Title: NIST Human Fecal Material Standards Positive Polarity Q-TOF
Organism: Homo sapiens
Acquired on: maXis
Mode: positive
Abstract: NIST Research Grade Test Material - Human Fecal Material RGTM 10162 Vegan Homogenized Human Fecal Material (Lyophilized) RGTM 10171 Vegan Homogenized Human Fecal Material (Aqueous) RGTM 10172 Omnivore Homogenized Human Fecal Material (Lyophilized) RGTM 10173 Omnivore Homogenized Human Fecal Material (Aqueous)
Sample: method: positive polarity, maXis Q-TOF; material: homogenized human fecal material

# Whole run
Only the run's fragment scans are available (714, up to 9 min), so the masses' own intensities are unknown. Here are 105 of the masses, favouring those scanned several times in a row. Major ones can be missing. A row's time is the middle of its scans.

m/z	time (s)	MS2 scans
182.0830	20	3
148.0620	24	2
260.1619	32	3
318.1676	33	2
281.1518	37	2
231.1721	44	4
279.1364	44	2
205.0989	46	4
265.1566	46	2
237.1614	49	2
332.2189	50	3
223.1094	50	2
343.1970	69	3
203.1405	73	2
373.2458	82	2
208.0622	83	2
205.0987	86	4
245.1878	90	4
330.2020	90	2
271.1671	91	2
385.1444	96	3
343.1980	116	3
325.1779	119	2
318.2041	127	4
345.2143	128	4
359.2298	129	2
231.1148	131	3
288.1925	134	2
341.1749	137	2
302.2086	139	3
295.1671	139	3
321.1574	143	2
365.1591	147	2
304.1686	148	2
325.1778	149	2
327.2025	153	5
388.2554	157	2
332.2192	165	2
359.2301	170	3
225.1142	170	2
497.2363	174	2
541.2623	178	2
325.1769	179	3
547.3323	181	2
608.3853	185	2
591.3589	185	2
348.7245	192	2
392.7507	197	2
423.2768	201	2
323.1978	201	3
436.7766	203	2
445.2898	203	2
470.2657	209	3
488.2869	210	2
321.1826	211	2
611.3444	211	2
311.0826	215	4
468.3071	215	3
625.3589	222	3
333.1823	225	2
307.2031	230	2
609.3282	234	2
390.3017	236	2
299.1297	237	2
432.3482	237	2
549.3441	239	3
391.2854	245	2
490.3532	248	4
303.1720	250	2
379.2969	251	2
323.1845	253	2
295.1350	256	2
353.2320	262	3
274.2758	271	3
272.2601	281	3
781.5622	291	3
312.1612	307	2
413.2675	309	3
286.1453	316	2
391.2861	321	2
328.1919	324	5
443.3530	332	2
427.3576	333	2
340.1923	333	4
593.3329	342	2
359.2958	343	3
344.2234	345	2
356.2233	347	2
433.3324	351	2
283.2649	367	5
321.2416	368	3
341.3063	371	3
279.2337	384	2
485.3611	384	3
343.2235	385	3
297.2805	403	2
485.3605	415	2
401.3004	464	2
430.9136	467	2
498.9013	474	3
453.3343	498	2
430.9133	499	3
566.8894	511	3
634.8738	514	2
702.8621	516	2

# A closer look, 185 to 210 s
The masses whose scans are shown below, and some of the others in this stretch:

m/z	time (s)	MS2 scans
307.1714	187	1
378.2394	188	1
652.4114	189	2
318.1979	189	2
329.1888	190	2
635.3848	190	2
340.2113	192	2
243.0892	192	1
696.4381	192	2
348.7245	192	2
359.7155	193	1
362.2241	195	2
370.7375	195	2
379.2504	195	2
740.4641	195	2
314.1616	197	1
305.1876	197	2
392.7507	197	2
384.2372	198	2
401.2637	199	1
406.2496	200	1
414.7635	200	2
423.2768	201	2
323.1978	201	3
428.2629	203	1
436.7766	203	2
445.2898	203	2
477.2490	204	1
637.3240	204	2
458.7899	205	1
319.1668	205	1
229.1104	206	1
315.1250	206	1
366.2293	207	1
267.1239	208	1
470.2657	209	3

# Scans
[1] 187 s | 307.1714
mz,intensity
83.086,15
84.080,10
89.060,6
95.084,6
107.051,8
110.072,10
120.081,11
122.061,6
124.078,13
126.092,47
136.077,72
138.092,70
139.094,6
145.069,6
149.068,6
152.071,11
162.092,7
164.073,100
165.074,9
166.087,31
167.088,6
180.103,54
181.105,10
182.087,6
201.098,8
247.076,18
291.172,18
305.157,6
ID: Fragments with one fitting formula: 89.060 C4H9O2+, 84.080 C5H10N+, 83.086 C6H11+.

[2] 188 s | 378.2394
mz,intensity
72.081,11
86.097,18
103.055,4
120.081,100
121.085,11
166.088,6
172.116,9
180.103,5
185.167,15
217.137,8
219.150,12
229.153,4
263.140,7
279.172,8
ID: Ion C20H32N3O4+, likely [M+H]+ of C20H31N3O4; structure open.
Peaks: 279.172 C15H23N2O3+ loss of C5H9NO; 263.140 C14H19N2O3+ loss of C6H13NO; 219.150 C13H19N2O+ loss of C7H13NO3; 217.137 C13H17N2O+ loss of C7H15NO3; 185.167 C10H21N2O+ loss of C10H11NO3; 180.103 C10H14NO2+ loss of C10H18N2O2; 166.088 C9H12NO2+; 120.081 C8H10N+; 103.055 C8H7+; 86.097 C5H12N+; 72.081 C4H10N+
Candidates for C20H31N3O4 [M+H]+, with the chance of each: 5% Phe-Val-Ile, CCC(C)C(NC(=O)C(NC(=O)C(N)Cc1ccccc1)C(C)C)C(=O)O; 5% Phe-Leu-Val, CC(C)CC(NC(=O)C(N)Cc1ccccc1)C(=O)NC(C(=O)O)C(C)C; 4% Phe-Ile-Val, CCC(C)C(NC(=O)C(N)Cc1ccccc1)C(=O)NC(C(=O)O)C(C)C; 86% other

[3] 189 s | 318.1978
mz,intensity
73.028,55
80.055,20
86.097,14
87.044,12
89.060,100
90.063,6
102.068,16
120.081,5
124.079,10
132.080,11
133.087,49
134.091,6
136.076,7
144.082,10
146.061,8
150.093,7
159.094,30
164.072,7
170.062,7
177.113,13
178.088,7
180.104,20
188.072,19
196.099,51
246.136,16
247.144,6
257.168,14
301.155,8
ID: Fragments with one fitting formula: 89.060 C4H9O2+, 87.044 C4H7O2+, 86.097 C5H12N+, 73.028 C3H5O2+.

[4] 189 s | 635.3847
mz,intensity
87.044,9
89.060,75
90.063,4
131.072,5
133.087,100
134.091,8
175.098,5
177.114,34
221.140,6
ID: Likely HO-PEG14-OH, OCCOCCOCCOCCOCCOCCOCCOCCOCCOCCOCCOCCOCCOCCO (C28H58O15, [M+H]+). Likely class: Organooxygen compounds.
Peaks: 221.140 C10H21O5+ (*CCOCCOCCOCCOCCO); 177.114 C8H17O4+ (*CCOCCOCCOCCO); 175.098 C8H15O4+; 133.087 C6H13O3+ (*CCOCCOCCO); 131.072 C6H11O3+; 89.060 C4H9O2+ (*CCOCCO); 87.044 C4H7O2+
Candidates for C28H58O15 [M+H]+, with the chance of each: 82% HO-PEG14-OH, OCCOCCOCCOCCOCCOCCOCCOCCOCCOCCOCCOCCOCCOCCO; 18% other

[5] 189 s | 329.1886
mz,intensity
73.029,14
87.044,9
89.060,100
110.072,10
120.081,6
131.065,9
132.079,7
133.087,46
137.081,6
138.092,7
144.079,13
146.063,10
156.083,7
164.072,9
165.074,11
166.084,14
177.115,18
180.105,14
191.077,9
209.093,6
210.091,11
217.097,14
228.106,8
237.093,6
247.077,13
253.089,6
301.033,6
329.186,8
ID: Fragments with one fitting formula: 89.060 C4H9O2+, 87.044 C4H7O2+, 73.029 C3H5O2+.

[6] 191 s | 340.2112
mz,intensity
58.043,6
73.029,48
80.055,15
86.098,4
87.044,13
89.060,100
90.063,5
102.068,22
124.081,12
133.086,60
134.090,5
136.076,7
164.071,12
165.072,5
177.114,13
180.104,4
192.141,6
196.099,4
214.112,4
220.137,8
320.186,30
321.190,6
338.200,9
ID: Fragments with one fitting formula: 89.060 C4H9O2+, 87.044 C4H7O2+, 73.029 C3H5O2+. Formula candidates: C18H30NO5+, score 0.26.

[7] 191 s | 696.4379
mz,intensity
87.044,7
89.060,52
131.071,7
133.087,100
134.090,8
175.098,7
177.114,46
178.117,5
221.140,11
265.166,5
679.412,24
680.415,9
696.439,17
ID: Likely HO-PEG15-OH, OCCOCCOCCOCCOCCOCCOCCOCCOCCOCCOCCOCCOCCOCCOCCO (C30H62O16, [M+NH4]+).
Peaks: 696.439 precursor; 679.412 C30H63O16+ loss of NH3; 265.166 C12H25O6+ (*CCOCCOCCOCCOCCOCCO); 221.140 C10H21O5+ (*CCOCCOCCOCCOCCO); 177.114 C8H17O4+ (*CCOCCOCCOCCO); 175.098 C8H15O4+; 133.087 C6H13O3+ (*CCOCCOCCO); 131.071 C6H11O3+; 89.060 C4H9O2+ (*CCOCCO); 87.044 C4H7O2+
Candidates for C30H62O16 [M+NH4]+, with the chance of each: 76% HO-PEG15-OH, OCCOCCOCCOCCOCCOCCOCCOCCOCCOCCOCCOCCOCCOCCOCCO; 24% other

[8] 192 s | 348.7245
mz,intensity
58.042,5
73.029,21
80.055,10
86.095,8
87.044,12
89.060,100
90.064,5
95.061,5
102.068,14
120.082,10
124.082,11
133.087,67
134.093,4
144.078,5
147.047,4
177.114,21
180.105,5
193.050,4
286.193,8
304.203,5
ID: Fragments with one fitting formula: 89.060 C4H9O2+, 87.044 C4H7O2+, 86.095 C5H12N+, 73.029 C3H5O2+.

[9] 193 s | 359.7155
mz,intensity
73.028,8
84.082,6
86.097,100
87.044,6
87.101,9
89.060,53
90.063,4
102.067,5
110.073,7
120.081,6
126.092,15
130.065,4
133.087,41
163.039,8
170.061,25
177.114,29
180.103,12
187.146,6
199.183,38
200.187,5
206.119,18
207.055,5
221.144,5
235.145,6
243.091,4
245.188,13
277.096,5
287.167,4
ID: Fragments with one fitting formula: 89.060 C4H9O2+, 87.044 C4H7O2+, 86.097 C5H12N+, 84.082 C5H10N+, 73.028 C3H5O2+.

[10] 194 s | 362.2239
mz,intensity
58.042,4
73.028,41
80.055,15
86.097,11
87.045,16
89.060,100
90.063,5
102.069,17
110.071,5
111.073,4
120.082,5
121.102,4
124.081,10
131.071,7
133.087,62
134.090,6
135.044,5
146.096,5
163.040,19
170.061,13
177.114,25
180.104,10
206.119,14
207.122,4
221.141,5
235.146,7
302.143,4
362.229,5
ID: Fragments with one fitting formula: 89.060 C4H9O2+, 87.045 C4H7O2+, 86.097 C5H12N+, 73.028 C3H5O2+.

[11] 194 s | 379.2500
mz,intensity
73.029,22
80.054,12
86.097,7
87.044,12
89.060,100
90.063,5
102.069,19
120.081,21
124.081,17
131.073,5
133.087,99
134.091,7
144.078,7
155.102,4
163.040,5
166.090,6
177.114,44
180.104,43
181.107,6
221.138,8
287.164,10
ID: Fragments with one fitting formula: 89.060 C4H9O2+, 87.044 C4H7O2+, 86.097 C5H12N+, 73.029 C3H5O2+.

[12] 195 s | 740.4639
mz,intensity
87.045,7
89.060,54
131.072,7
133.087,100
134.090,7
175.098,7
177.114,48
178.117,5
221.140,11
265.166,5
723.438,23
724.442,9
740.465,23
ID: Tentatively HO-PEG16-OH, OCCOCCOCCOCCOCCOCCOCCOCCOCCOCCOCCOCCOCCOCCOCCOCCO (C32H66O17, [M+NH4]+). Likely class: Organooxygen compounds.
Peaks: 740.465 precursor; 723.438 C32H67O17+ loss of NH3; 265.166 C12H25O6+; 221.140 C10H21O5+; 177.114 C8H17O4+; 175.098 C8H15O4+; 133.087 C6H13O3+; 131.072 C6H11O3+; 89.060 C4H9O2+; 87.045 C4H7O2+
Candidates for C32H66O17 [M+NH4]+, with the chance of each: 69% HO-PEG16-OH, OCCOCCOCCOCCOCCOCCOCCOCCOCCOCCOCCOCCOCCOCCOCCOCCO; 31% other

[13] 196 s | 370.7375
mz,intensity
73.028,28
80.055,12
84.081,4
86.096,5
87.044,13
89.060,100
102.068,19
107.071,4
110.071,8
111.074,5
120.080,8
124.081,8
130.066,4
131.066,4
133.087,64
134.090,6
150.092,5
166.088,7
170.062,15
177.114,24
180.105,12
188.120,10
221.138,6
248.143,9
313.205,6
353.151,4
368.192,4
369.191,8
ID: Fragments with one fitting formula: 89.060 C4H9O2+, 87.044 C4H7O2+, 86.096 C5H12N+, 73.028 C3H5O2+.

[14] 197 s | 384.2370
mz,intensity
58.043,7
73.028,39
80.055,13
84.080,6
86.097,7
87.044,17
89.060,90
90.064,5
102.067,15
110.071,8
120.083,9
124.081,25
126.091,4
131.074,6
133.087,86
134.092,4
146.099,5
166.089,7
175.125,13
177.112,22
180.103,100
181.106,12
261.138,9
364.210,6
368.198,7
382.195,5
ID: Fragments with one fitting formula: 89.060 C4H9O2+, 87.044 C4H7O2+, 86.097 C5H12N+, 84.080 C5H10N+, 73.028 C3H5O2+.

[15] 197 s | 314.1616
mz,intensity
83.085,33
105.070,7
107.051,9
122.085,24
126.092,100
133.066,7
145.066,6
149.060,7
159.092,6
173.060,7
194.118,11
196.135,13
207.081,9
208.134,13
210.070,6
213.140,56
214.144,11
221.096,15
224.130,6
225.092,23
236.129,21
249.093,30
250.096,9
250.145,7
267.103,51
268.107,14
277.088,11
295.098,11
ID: Fragments with one fitting formula: 83.085 C6H11+.

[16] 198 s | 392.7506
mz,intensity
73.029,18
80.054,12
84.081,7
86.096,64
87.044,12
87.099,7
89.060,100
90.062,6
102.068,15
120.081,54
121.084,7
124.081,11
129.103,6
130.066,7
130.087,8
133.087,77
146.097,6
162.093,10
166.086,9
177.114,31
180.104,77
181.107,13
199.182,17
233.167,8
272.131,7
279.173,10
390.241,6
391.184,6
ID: Fragments with one fitting formula: 89.060 C4H9O2+, 87.044 C4H7O2+, 86.096 C5H12N+, 84.081 C5H10N+, 73.029 C3H5O2+.

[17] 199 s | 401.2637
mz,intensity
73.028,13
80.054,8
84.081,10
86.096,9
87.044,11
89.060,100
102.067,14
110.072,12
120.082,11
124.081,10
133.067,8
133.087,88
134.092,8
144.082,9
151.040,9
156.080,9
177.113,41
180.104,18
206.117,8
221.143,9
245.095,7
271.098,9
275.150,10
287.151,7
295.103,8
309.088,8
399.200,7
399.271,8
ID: Fragments with one fitting formula: 89.060 C4H9O2+, 87.044 C4H7O2+, 86.096 C5H12N+, 84.081 C5H10N+, 73.028 C3H5O2+.

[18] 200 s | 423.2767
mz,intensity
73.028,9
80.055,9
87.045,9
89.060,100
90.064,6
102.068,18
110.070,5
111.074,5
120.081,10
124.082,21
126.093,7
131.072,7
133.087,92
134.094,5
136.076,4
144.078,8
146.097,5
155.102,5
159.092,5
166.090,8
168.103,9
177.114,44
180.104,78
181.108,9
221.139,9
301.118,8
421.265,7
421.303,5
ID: Fragments with one fitting formula: 89.060 C4H9O2+, 87.045 C4H7O2+, 73.028 C3H5O2+.

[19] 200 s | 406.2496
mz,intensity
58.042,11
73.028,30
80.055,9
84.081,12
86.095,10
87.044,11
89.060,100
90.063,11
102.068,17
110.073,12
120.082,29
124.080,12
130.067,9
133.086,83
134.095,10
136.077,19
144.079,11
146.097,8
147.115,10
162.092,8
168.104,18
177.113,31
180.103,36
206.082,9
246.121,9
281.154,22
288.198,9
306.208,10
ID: Fragments with one fitting formula: 89.060 C4H9O2+, 87.044 C4H7O2+, 86.095 C5H12N+, 84.081 C5H10N+, 73.028 C3H5O2+.

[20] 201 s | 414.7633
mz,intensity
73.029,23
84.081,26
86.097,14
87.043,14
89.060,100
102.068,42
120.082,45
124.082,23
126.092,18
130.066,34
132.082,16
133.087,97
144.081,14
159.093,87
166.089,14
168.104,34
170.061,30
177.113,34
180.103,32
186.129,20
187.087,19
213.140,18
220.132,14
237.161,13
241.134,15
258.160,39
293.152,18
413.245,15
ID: Fragments with one fitting formula: 89.060 C4H9O2+, 87.043 C4H7O2+, 86.097 C5H12N+, 84.081 C5H10N+, 73.029 C3H5O2+.

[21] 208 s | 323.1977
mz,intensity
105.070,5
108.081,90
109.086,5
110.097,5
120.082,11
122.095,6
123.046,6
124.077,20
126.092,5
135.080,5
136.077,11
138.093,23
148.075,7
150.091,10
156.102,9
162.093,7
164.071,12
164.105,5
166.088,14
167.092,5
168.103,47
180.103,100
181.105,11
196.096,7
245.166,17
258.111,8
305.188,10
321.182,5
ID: Tentative composition C17H27N2O4+.
Peaks: 305.188 C17H25N2O3+ loss of H2O; 245.166 C15H21N2O+ loss of C2H6O3; 180.103 C10H14NO2+ loss of C7H13NO2; 168.103 C9H14NO2+ loss of C8H13NO2; 166.088 C9H12NO2+ loss of C8H15NO2; 164.071 C9H10NO2+ loss of C8H17NO2; 162.093 C10H12NO+ loss of C7H15NO3; 156.102 C8H14NO2+ loss of C9H13NO2; 150.091 C9H12NO+ loss of C8H15NO3; 148.075 C9H10NO+ loss of C8H17NO3; 138.093 C8H12NO+ loss of C9H15NO3; 136.077 C8H10NO+ loss of C9H17NO3; 135.080 C9H11O+ loss of C8H16N2O3; 126.092 C7H12NO+ loss of C10H15NO3; 124.077 C7H10NO+ loss of C10H17NO3; 123.046 C7H7O2+; 120.082 C8H10N+; 110.097 C7H12N+; 108.081 C7H10N+; 105.070 C8H9+

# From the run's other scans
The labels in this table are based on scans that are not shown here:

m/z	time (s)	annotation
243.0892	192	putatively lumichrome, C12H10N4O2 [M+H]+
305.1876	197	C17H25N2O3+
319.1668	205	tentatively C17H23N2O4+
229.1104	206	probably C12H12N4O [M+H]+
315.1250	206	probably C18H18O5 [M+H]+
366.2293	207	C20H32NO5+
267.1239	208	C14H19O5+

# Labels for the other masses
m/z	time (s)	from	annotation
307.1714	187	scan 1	unknown
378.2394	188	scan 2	probably C20H31N3O4 [M+H]+
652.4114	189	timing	probably [M+NH4]+ of the molecule that gives 635.3848 (likely HO-PEG14-OH), usually a lab contaminant
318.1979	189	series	likely a PEG-type polymer or detergent, in a series with steps of C2H4O
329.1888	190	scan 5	unknown
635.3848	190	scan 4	likely HO-PEG14-OH, C28H58O15 [M+H]+, usually a lab contaminant
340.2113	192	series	likely a PEG-type polymer or detergent, in a series with steps of C2H4O
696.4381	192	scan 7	likely HO-PEG15-OH, C30H62O16 [M+NH4]+, usually a lab contaminant
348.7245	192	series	likely a PEG-type polymer or detergent, in a series with steps of C2H4O
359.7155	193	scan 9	unknown
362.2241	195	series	likely a PEG-type polymer or detergent, in a series with steps of C2H4O
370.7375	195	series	likely a PEG-type polymer or detergent, in a series with steps of C2H4O
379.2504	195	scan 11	unknown
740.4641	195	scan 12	tentatively HO-PEG16-OH, C32H66O17 [M+NH4]+, usually a lab contaminant
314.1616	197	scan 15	unknown
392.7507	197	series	likely a PEG-type polymer or detergent, in a series with steps of C2H4O
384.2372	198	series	likely a PEG-type polymer or detergent, in a series with steps of C2H4O
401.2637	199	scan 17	unknown
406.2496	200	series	likely a PEG-type polymer or detergent, in a series with steps of C2H4O
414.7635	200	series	likely a PEG-type polymer or detergent, in a series with steps of C2H4O
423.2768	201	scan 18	unknown
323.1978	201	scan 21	tentatively C17H27N2O4+
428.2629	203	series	likely a PEG-type polymer or detergent, in a series with steps of C2H4O
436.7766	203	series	likely a PEG-type polymer or detergent, in a series with steps of C2H4O
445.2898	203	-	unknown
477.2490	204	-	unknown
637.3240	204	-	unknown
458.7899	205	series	likely a PEG-type polymer or detergent, in a series with steps of C2H4O
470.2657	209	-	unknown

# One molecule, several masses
- At 190 s, 2 masses probably come from one molecule, likely HO-PEG14-OH (C28H58O15), usually a lab contaminant: 635.3848 [M+H]+ and 652.4114 [M+NH4]+.